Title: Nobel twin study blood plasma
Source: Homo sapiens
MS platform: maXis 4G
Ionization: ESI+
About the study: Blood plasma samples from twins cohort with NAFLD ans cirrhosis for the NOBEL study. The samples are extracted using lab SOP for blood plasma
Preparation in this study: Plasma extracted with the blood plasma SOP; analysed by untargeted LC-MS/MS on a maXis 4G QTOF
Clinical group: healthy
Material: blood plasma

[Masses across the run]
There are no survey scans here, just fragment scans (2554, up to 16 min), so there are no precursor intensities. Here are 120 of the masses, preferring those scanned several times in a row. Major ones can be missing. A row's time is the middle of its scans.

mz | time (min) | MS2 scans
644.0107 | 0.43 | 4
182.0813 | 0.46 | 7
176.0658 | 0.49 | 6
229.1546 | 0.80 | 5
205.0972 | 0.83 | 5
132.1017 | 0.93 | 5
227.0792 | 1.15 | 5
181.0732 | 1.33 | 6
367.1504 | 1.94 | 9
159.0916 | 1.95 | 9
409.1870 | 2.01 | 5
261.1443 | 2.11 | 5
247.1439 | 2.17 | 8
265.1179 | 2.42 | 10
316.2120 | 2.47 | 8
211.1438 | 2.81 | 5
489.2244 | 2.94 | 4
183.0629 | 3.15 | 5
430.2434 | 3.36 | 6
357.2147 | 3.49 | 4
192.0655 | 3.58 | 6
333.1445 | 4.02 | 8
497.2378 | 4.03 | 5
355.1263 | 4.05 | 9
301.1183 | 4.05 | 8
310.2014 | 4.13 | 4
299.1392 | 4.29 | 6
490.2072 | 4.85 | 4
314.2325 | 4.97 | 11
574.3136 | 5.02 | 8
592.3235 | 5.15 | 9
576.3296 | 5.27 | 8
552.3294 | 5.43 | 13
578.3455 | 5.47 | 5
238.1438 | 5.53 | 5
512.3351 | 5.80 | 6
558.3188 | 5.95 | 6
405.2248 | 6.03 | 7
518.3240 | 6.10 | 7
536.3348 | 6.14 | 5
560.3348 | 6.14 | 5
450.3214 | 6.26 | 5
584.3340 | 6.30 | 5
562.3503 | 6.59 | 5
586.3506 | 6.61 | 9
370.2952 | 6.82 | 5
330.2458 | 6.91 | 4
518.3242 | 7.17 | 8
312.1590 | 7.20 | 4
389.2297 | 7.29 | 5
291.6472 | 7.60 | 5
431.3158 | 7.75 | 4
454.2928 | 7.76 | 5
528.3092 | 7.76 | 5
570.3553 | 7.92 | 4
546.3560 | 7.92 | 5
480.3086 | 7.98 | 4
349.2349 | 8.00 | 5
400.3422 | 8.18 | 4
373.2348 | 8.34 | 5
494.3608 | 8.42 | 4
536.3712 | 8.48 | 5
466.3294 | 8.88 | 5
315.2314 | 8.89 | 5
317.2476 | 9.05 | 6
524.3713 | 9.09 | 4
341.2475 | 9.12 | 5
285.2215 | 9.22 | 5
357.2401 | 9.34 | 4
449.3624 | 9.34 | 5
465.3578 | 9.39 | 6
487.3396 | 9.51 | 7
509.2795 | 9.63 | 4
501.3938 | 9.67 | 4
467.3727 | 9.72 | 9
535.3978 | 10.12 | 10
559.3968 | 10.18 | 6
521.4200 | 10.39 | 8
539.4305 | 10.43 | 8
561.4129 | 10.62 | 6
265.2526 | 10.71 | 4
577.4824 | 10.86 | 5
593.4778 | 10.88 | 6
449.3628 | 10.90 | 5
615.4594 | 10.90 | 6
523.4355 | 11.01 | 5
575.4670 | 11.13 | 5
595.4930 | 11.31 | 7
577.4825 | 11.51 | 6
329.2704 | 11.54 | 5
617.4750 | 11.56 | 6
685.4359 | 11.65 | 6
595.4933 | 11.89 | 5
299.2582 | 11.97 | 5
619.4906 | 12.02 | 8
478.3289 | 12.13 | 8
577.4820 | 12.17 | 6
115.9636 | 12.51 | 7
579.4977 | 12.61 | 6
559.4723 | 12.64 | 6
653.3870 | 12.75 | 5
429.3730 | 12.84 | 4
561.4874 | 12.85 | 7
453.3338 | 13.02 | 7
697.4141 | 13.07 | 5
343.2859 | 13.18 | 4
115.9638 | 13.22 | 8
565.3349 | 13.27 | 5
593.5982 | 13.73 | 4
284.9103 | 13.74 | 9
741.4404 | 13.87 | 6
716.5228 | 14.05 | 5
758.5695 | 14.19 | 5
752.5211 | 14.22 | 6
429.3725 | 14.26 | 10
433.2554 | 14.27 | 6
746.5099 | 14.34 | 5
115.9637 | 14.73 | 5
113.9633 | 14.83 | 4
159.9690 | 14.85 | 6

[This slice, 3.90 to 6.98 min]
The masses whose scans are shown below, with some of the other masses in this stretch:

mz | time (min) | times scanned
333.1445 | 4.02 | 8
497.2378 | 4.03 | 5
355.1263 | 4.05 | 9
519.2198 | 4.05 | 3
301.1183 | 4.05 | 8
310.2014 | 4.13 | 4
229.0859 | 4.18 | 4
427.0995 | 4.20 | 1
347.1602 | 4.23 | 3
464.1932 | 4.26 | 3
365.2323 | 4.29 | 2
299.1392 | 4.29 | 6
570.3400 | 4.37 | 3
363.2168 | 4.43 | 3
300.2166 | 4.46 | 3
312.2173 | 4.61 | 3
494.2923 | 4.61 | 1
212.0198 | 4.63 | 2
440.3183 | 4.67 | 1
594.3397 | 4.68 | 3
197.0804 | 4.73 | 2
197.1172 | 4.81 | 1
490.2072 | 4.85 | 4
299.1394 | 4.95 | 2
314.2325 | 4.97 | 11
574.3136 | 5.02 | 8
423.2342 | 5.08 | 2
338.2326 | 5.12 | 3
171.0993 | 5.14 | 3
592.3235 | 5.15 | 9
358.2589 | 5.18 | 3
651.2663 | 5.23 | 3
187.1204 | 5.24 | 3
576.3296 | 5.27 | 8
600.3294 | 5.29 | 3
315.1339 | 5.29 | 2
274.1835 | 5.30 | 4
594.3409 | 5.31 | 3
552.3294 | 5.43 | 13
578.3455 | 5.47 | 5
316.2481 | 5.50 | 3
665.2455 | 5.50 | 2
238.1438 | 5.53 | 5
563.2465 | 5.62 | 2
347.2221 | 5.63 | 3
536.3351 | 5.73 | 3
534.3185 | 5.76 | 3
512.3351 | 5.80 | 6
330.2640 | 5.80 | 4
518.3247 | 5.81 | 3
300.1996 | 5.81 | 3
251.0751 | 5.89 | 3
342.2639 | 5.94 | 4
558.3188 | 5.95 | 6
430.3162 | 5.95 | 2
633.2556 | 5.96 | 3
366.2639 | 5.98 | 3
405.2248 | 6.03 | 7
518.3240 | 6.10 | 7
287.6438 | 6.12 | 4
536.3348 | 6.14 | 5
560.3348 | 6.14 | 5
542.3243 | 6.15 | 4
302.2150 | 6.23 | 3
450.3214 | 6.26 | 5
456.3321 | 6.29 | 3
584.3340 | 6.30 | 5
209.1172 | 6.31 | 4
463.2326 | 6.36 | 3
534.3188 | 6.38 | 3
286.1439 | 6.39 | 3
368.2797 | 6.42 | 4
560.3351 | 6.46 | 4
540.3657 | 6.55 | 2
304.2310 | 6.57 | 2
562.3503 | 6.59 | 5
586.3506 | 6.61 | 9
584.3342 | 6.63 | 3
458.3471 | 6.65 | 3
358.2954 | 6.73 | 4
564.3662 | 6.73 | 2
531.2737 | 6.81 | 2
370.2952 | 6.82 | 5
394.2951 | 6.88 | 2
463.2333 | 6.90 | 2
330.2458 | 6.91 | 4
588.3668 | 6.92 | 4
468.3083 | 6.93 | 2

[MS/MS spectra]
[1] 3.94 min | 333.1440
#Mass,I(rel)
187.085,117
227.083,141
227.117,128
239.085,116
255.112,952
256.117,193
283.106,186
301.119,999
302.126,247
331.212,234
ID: Fragments: 301.119 C16H17N2O4+, 283.106 C16H15N2O3+, 255.112 C15H15N2O2+, 227.117 C14H15N2O+. Ion C17H21N2O5+, likely [M+H]+ of C17H20N2O5; structure open.

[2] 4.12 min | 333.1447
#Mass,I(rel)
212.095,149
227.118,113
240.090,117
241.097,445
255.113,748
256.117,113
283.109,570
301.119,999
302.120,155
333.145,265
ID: Peaks explained: 301.119 C16H17N2O4+, 255.113 C15H15N2O2+, 241.097 C14H13N2O2+, 227.118 C14H15N2O+. Ion C17H21N2O5+, likely [M+H]+ of C17H20N2O5; structure open.

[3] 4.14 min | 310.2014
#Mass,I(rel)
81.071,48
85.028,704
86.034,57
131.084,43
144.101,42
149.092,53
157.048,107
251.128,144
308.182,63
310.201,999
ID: Peaks explained: 251.128 C14H19O4+, 144.101 C7H14NO2+, 85.028 C4H5O2+, 81.071 C6H9+. acylcarnitine; CAR 10:3; C17H27NO4; [M+H]+. The chain is known only by its carbons and double bonds.

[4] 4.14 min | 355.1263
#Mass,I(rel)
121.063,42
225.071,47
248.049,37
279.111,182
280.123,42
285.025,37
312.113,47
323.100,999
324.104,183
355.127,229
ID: This mass peaks at the same time as that of scan 1, and together they fit one molecule, C17H20N2O5, as [M+H]+ there and [M+Na]+ here. The ion is then C17H20N2NaO5+.

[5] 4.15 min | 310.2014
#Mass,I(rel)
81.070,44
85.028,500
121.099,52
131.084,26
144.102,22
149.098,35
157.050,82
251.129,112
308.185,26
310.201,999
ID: Fragment formulas: 157.050 C7H9O4+, 144.102 C7H14NO2+, 85.028 C4H5O2+, 81.070 C6H9+. Lipid: CAR 10:3 (C17H27NO4, [M+H]+).

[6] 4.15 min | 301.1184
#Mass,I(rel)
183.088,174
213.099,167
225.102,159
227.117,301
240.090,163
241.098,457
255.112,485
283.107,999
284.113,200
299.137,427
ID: Fragment formulas: 283.107 C16H15N2O3+, 255.112 C15H15N2O2+, 241.098 C14H13N2O2+, 227.117 C14H15N2O+. Composition C16H17N2O4+; not identified further.

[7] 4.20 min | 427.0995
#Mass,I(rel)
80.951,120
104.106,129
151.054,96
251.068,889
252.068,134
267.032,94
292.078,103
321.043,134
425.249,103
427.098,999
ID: Assigned product ions: 251.068 C14H12NaO3+, 151.054 C12H7+. Best ion formula, uncertain: C20H20NaO9+.

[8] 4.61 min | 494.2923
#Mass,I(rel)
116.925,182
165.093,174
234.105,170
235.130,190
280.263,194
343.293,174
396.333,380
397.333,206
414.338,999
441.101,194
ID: Fragments: 414.338 C27H44NO2+, 280.263 C18H34NO+. Best ion formula, uncertain: C27H44NO5S+.

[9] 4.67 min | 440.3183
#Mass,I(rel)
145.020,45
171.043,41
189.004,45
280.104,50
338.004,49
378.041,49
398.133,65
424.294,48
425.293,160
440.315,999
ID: Not annotated.

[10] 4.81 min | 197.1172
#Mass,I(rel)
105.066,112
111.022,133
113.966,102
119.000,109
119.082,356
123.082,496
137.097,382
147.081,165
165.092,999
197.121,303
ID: Best ion formula, uncertain: C11H17O3+. Another ion of the same compound would help confirm this.

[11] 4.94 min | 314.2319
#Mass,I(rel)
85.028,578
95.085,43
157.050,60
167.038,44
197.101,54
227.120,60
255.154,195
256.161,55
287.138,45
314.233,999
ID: Fragment formulas: 157.050 C7H9O4+, 95.085 C7H11+, 85.028 C4H5O2+. Composition C17H32NO4+; not identified further.

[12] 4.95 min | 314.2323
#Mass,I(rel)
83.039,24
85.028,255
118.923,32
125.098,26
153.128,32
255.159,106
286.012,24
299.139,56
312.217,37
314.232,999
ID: Composition C17H32NO4+; not identified further.

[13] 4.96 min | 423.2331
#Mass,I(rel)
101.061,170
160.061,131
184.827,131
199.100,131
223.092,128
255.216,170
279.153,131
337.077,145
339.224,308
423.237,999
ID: Not annotated.

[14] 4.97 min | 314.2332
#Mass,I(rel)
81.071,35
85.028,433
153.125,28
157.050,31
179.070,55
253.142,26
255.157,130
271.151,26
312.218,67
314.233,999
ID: Assigned product ions: 157.050 C7H9O4+, 85.028 C4H5O2+. Composition C17H32NO4+; not identified further.

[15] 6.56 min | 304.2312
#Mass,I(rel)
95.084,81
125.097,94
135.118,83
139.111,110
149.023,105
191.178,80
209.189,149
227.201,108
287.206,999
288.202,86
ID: Best ion formula, uncertain: C16H34NO2S+. A better scan would help confirm this.

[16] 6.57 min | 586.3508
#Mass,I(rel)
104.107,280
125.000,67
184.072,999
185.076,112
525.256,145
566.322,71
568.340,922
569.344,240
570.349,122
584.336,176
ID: Peaks explained: 568.340 C30H51NO7P+, 184.072 C5H15NO4P+, 125.000 C2H6O4P+, 104.107 C5H14NO+. Ion C30H53NO8P+, likely [M+H]+ of C30H52NO8P; structure open.

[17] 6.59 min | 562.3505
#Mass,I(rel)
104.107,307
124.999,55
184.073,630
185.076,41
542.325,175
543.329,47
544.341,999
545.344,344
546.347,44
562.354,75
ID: Fragment formulas: 544.341 C28H51NO7P+, 184.073 C5H15NO4P+. Likely the lipid PC 20:2 (C28H52NO8P, [M+H]+).

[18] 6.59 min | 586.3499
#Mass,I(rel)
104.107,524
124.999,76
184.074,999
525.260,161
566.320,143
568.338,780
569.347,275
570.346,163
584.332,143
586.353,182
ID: Fragment formulas: 568.338 C30H51NO7P+, 184.074 C5H15NO4P+. Ion C30H53NO8P+, likely [M+H]+ of C30H52NO8P; structure open.

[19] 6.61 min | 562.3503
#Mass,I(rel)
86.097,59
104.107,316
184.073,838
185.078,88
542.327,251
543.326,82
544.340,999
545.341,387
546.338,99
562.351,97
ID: Ion C28H53NO8P+, likely [M+H]+ of C28H52NO8P; structure open. A better scan would help confirm this.

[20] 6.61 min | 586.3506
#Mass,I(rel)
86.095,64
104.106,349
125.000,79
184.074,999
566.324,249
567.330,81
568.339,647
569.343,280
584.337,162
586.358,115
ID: Assigned product ions: 568.339 C30H51NO7P+, 184.074 C5H15NO4P+, 125.000 C2H6O4P+, 104.106 C5H14NO+. Ion C30H53NO8P+, likely [M+H]+ of C30H52NO8P; structure open.

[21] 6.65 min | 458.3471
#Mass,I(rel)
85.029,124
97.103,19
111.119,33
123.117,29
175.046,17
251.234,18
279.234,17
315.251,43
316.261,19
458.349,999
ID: Best ion formula, uncertain: C25H48NO6+. A better scan would help confirm this.

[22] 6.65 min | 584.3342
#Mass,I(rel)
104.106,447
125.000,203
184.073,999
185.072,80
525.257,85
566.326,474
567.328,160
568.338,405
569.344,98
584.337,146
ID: Elutes with scan 17, and the two masses fit one molecule, C28H52NO8P, as [M+H]+ there and [M+Na]+ here. From this scan alone: Assigned product ions: 184.073 C5H15NO4P+, 125.000 C2H6O4P+, 104.106 C5H14NO+. Ion C30H51NO8P+, likely [M+H]+ of C30H50NO8P; structure open.

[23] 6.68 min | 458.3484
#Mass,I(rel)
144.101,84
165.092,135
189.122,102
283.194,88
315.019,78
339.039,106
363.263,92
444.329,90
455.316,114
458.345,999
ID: Best ion formula, uncertain: C25H48NO6+. A better scan would help confirm this.

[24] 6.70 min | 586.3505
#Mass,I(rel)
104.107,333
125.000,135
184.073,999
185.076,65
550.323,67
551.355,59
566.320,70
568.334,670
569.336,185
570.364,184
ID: Assigned ions: 184.073 C5H15NO4P+, 125.000 C2H6O4P+, 104.107 C5H14NO+. Ion C30H53NO8P+, likely [M+H]+ of C30H52NO8P; structure open.

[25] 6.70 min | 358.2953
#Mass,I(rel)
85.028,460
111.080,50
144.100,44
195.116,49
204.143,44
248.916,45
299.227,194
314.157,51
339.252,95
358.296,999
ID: Fragments: 111.080 C7H11O+, 85.028 C4H5O2+. Best ion formula, uncertain: C20H40NO4+.

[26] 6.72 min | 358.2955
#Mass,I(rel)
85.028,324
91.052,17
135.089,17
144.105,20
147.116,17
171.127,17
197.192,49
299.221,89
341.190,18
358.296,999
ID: Fragment formulas: 299.221 C17H31O4+, 147.116 C11H15+, 85.028 C4H5O2+. Best ion formula, uncertain: C20H40NO4+. Likely class: Fatty Acyls.

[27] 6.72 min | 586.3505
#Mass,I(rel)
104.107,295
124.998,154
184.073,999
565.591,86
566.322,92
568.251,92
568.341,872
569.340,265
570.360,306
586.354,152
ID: Composition C28H54NNaO8P+; not identified further. Another ion of the same compound would help confirm this.

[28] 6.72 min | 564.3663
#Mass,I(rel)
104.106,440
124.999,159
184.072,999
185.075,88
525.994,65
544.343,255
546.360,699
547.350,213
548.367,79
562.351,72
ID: Ion C28H55NO8P+, likely [M+H]+ of C28H54NO8P; structure open. Likely class: Glycerophospholipids. A better scan would help confirm this.

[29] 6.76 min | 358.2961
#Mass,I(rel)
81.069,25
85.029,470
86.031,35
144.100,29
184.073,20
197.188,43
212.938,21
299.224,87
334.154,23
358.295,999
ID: Best ion formula, uncertain: C20H40NO4+. A better scan would help confirm this.

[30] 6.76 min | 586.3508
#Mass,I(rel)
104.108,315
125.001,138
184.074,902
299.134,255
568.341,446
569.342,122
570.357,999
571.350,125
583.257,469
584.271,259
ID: Best ion formula, uncertain: C30H53NO8P+.

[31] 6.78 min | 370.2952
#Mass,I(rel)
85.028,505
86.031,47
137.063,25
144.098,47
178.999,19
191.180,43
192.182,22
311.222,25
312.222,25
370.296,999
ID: Composition C21H40NO4+; not identified further. A better scan would help confirm this.

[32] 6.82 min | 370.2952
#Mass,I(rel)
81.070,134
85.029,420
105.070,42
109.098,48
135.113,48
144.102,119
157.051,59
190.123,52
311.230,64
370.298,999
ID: Candidate ion formulas, none certain: C21H40NO4+, score 0.11. Small ions: 144.102 C7H14NO2+, 135.113 C5H15N2O2+, 105.070 C8H9+, 81.070 C6H9+.

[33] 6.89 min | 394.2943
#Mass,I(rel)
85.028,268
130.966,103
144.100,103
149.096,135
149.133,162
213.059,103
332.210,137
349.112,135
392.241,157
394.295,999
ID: Fragments: 149.133 C11H17+, 149.096 C10H13O+, 85.028 C4H5O2+. Best ion formula, uncertain: C23H40NO4+.

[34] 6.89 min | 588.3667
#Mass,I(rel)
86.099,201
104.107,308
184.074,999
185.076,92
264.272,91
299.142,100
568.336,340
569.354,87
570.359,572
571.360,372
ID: Best ion formula, uncertain: C30H55NO8P+. A better scan would help confirm this.

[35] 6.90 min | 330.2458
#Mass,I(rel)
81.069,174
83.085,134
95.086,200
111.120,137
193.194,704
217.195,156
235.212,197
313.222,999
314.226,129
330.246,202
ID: Best ion formula, uncertain: C18H36NO2S+. A better scan would help confirm this.

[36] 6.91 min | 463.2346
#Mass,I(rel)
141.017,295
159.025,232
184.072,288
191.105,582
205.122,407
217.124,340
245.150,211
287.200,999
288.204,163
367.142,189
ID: Best ion formula, uncertain: C25H35O8+. A better scan would help confirm this.

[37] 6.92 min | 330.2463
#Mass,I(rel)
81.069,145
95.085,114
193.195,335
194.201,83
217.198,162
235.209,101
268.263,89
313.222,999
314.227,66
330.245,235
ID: Best ion formula, uncertain: C18H36NO2S+. A better scan would help confirm this.

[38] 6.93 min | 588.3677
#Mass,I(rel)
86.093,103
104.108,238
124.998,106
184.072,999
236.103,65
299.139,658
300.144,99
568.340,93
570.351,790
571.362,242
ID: Composition C30H55NO8P+; not identified further. A better scan would help confirm this.

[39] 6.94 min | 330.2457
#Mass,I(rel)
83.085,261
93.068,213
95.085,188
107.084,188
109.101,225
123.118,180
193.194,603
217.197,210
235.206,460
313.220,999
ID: Assigned product ions: 313.220 C18H33O2S+, 193.194 C14H25+. Best ion formula, uncertain: C18H36NO2S+.
Structure candidates for C18H32O2S [M+NH4]+, most likely first: Triprene, CCSC(=O)C=C(C)C=CCC(C)CCCC(C)(C)OC: 0.14 | other: 0.86

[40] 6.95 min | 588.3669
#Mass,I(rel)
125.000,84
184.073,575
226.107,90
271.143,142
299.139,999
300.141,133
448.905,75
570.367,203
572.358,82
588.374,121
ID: Composition C30H55NO8P+; not identified further. A better scan would help confirm this.

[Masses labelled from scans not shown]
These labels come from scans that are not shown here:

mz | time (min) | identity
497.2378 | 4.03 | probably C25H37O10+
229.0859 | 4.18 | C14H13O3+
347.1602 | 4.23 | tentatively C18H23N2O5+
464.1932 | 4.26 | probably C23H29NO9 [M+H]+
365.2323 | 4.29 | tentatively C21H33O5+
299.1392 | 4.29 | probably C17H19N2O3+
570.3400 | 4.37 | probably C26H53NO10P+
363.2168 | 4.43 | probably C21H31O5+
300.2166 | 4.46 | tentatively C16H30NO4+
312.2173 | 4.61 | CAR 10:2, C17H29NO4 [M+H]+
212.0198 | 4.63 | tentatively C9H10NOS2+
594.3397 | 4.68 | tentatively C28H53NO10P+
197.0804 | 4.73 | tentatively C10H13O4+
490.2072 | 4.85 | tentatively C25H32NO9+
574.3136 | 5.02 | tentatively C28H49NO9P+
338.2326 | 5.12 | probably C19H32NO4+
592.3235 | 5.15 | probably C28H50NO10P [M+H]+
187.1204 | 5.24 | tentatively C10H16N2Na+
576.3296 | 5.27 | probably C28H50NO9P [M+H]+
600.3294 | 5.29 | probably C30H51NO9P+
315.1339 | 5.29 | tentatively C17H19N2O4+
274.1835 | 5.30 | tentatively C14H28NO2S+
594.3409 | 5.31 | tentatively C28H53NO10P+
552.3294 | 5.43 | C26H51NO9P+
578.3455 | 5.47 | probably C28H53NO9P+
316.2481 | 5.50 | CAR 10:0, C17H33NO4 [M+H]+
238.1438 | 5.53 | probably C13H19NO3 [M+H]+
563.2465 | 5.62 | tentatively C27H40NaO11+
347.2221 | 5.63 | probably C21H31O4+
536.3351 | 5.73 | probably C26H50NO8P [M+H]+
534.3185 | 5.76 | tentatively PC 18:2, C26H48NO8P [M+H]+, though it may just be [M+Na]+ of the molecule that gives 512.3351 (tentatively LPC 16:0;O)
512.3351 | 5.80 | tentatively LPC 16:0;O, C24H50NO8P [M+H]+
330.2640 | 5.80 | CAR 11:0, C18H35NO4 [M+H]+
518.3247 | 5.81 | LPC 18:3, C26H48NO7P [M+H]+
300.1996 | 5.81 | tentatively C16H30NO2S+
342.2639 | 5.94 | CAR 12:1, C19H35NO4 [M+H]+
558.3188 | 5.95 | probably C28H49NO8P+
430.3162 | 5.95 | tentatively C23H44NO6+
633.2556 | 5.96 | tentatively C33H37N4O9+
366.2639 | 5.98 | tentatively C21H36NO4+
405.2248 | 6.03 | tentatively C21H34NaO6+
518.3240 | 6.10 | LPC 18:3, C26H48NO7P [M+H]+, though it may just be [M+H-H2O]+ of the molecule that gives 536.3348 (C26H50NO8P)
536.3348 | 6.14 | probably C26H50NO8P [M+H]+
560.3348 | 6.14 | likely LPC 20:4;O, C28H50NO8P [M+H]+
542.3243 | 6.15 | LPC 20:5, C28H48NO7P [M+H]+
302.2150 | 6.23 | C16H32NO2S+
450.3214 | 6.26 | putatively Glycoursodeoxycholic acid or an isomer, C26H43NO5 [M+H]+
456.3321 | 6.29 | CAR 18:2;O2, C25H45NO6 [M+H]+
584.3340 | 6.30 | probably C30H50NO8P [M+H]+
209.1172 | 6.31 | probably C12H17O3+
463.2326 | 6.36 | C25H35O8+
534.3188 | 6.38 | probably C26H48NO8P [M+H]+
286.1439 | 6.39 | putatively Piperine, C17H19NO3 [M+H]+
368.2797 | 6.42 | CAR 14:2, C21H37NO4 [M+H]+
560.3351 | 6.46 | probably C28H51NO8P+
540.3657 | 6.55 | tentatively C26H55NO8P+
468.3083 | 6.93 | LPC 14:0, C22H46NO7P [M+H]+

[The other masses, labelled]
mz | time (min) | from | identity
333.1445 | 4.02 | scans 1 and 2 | probably C17H20N2O5 [M+H]+
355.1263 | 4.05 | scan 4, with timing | probably [M+Na]+ of the molecule that gives 333.1445 (C17H20N2O5)
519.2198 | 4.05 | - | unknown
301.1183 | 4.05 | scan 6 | C16H17N2O4+
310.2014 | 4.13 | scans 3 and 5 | CAR 10:3, C17H27NO4 [M+H]+
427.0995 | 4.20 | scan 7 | tentatively C20H20NaO9+
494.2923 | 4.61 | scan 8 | tentatively C27H44NO5S+
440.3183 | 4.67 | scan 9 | unknown
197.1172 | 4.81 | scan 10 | tentatively C11H17O3+
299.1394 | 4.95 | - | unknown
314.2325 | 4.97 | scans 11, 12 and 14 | C17H32NO4+
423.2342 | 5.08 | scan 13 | unknown
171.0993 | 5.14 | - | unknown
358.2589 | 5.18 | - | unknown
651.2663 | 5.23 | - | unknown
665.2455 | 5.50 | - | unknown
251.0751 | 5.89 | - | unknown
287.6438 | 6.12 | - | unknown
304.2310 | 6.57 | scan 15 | tentatively C16H34NO2S+
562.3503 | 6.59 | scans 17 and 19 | likely PC 20:2, C28H52NO8P [M+H]+
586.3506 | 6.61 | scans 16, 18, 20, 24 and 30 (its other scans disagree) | probably C30H52NO8P [M+H]+
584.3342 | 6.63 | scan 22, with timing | probably C30H50NO8P [M+H]+, though it may just be [M+Na]+ of the molecule that gives 562.3503 (likely PC 20:2)
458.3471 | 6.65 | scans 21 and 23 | tentatively C25H48NO6+
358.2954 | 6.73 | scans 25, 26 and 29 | tentatively C20H40NO4+
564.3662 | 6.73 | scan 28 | probably C28H54NO8P [M+H]+
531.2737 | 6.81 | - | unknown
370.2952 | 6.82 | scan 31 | probably C21H40NO4+
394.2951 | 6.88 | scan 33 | tentatively C23H40NO4+
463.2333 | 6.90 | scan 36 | tentatively C25H35O8+
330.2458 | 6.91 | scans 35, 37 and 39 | tentatively C18H36NO2S+
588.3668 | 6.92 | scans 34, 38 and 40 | tentatively C30H55NO8P+

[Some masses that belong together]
- At 4.02 min, 2 masses probably come from one molecule, C17H20N2O5: 333.1445 [M+H]+ and 355.1263 [M+Na]+.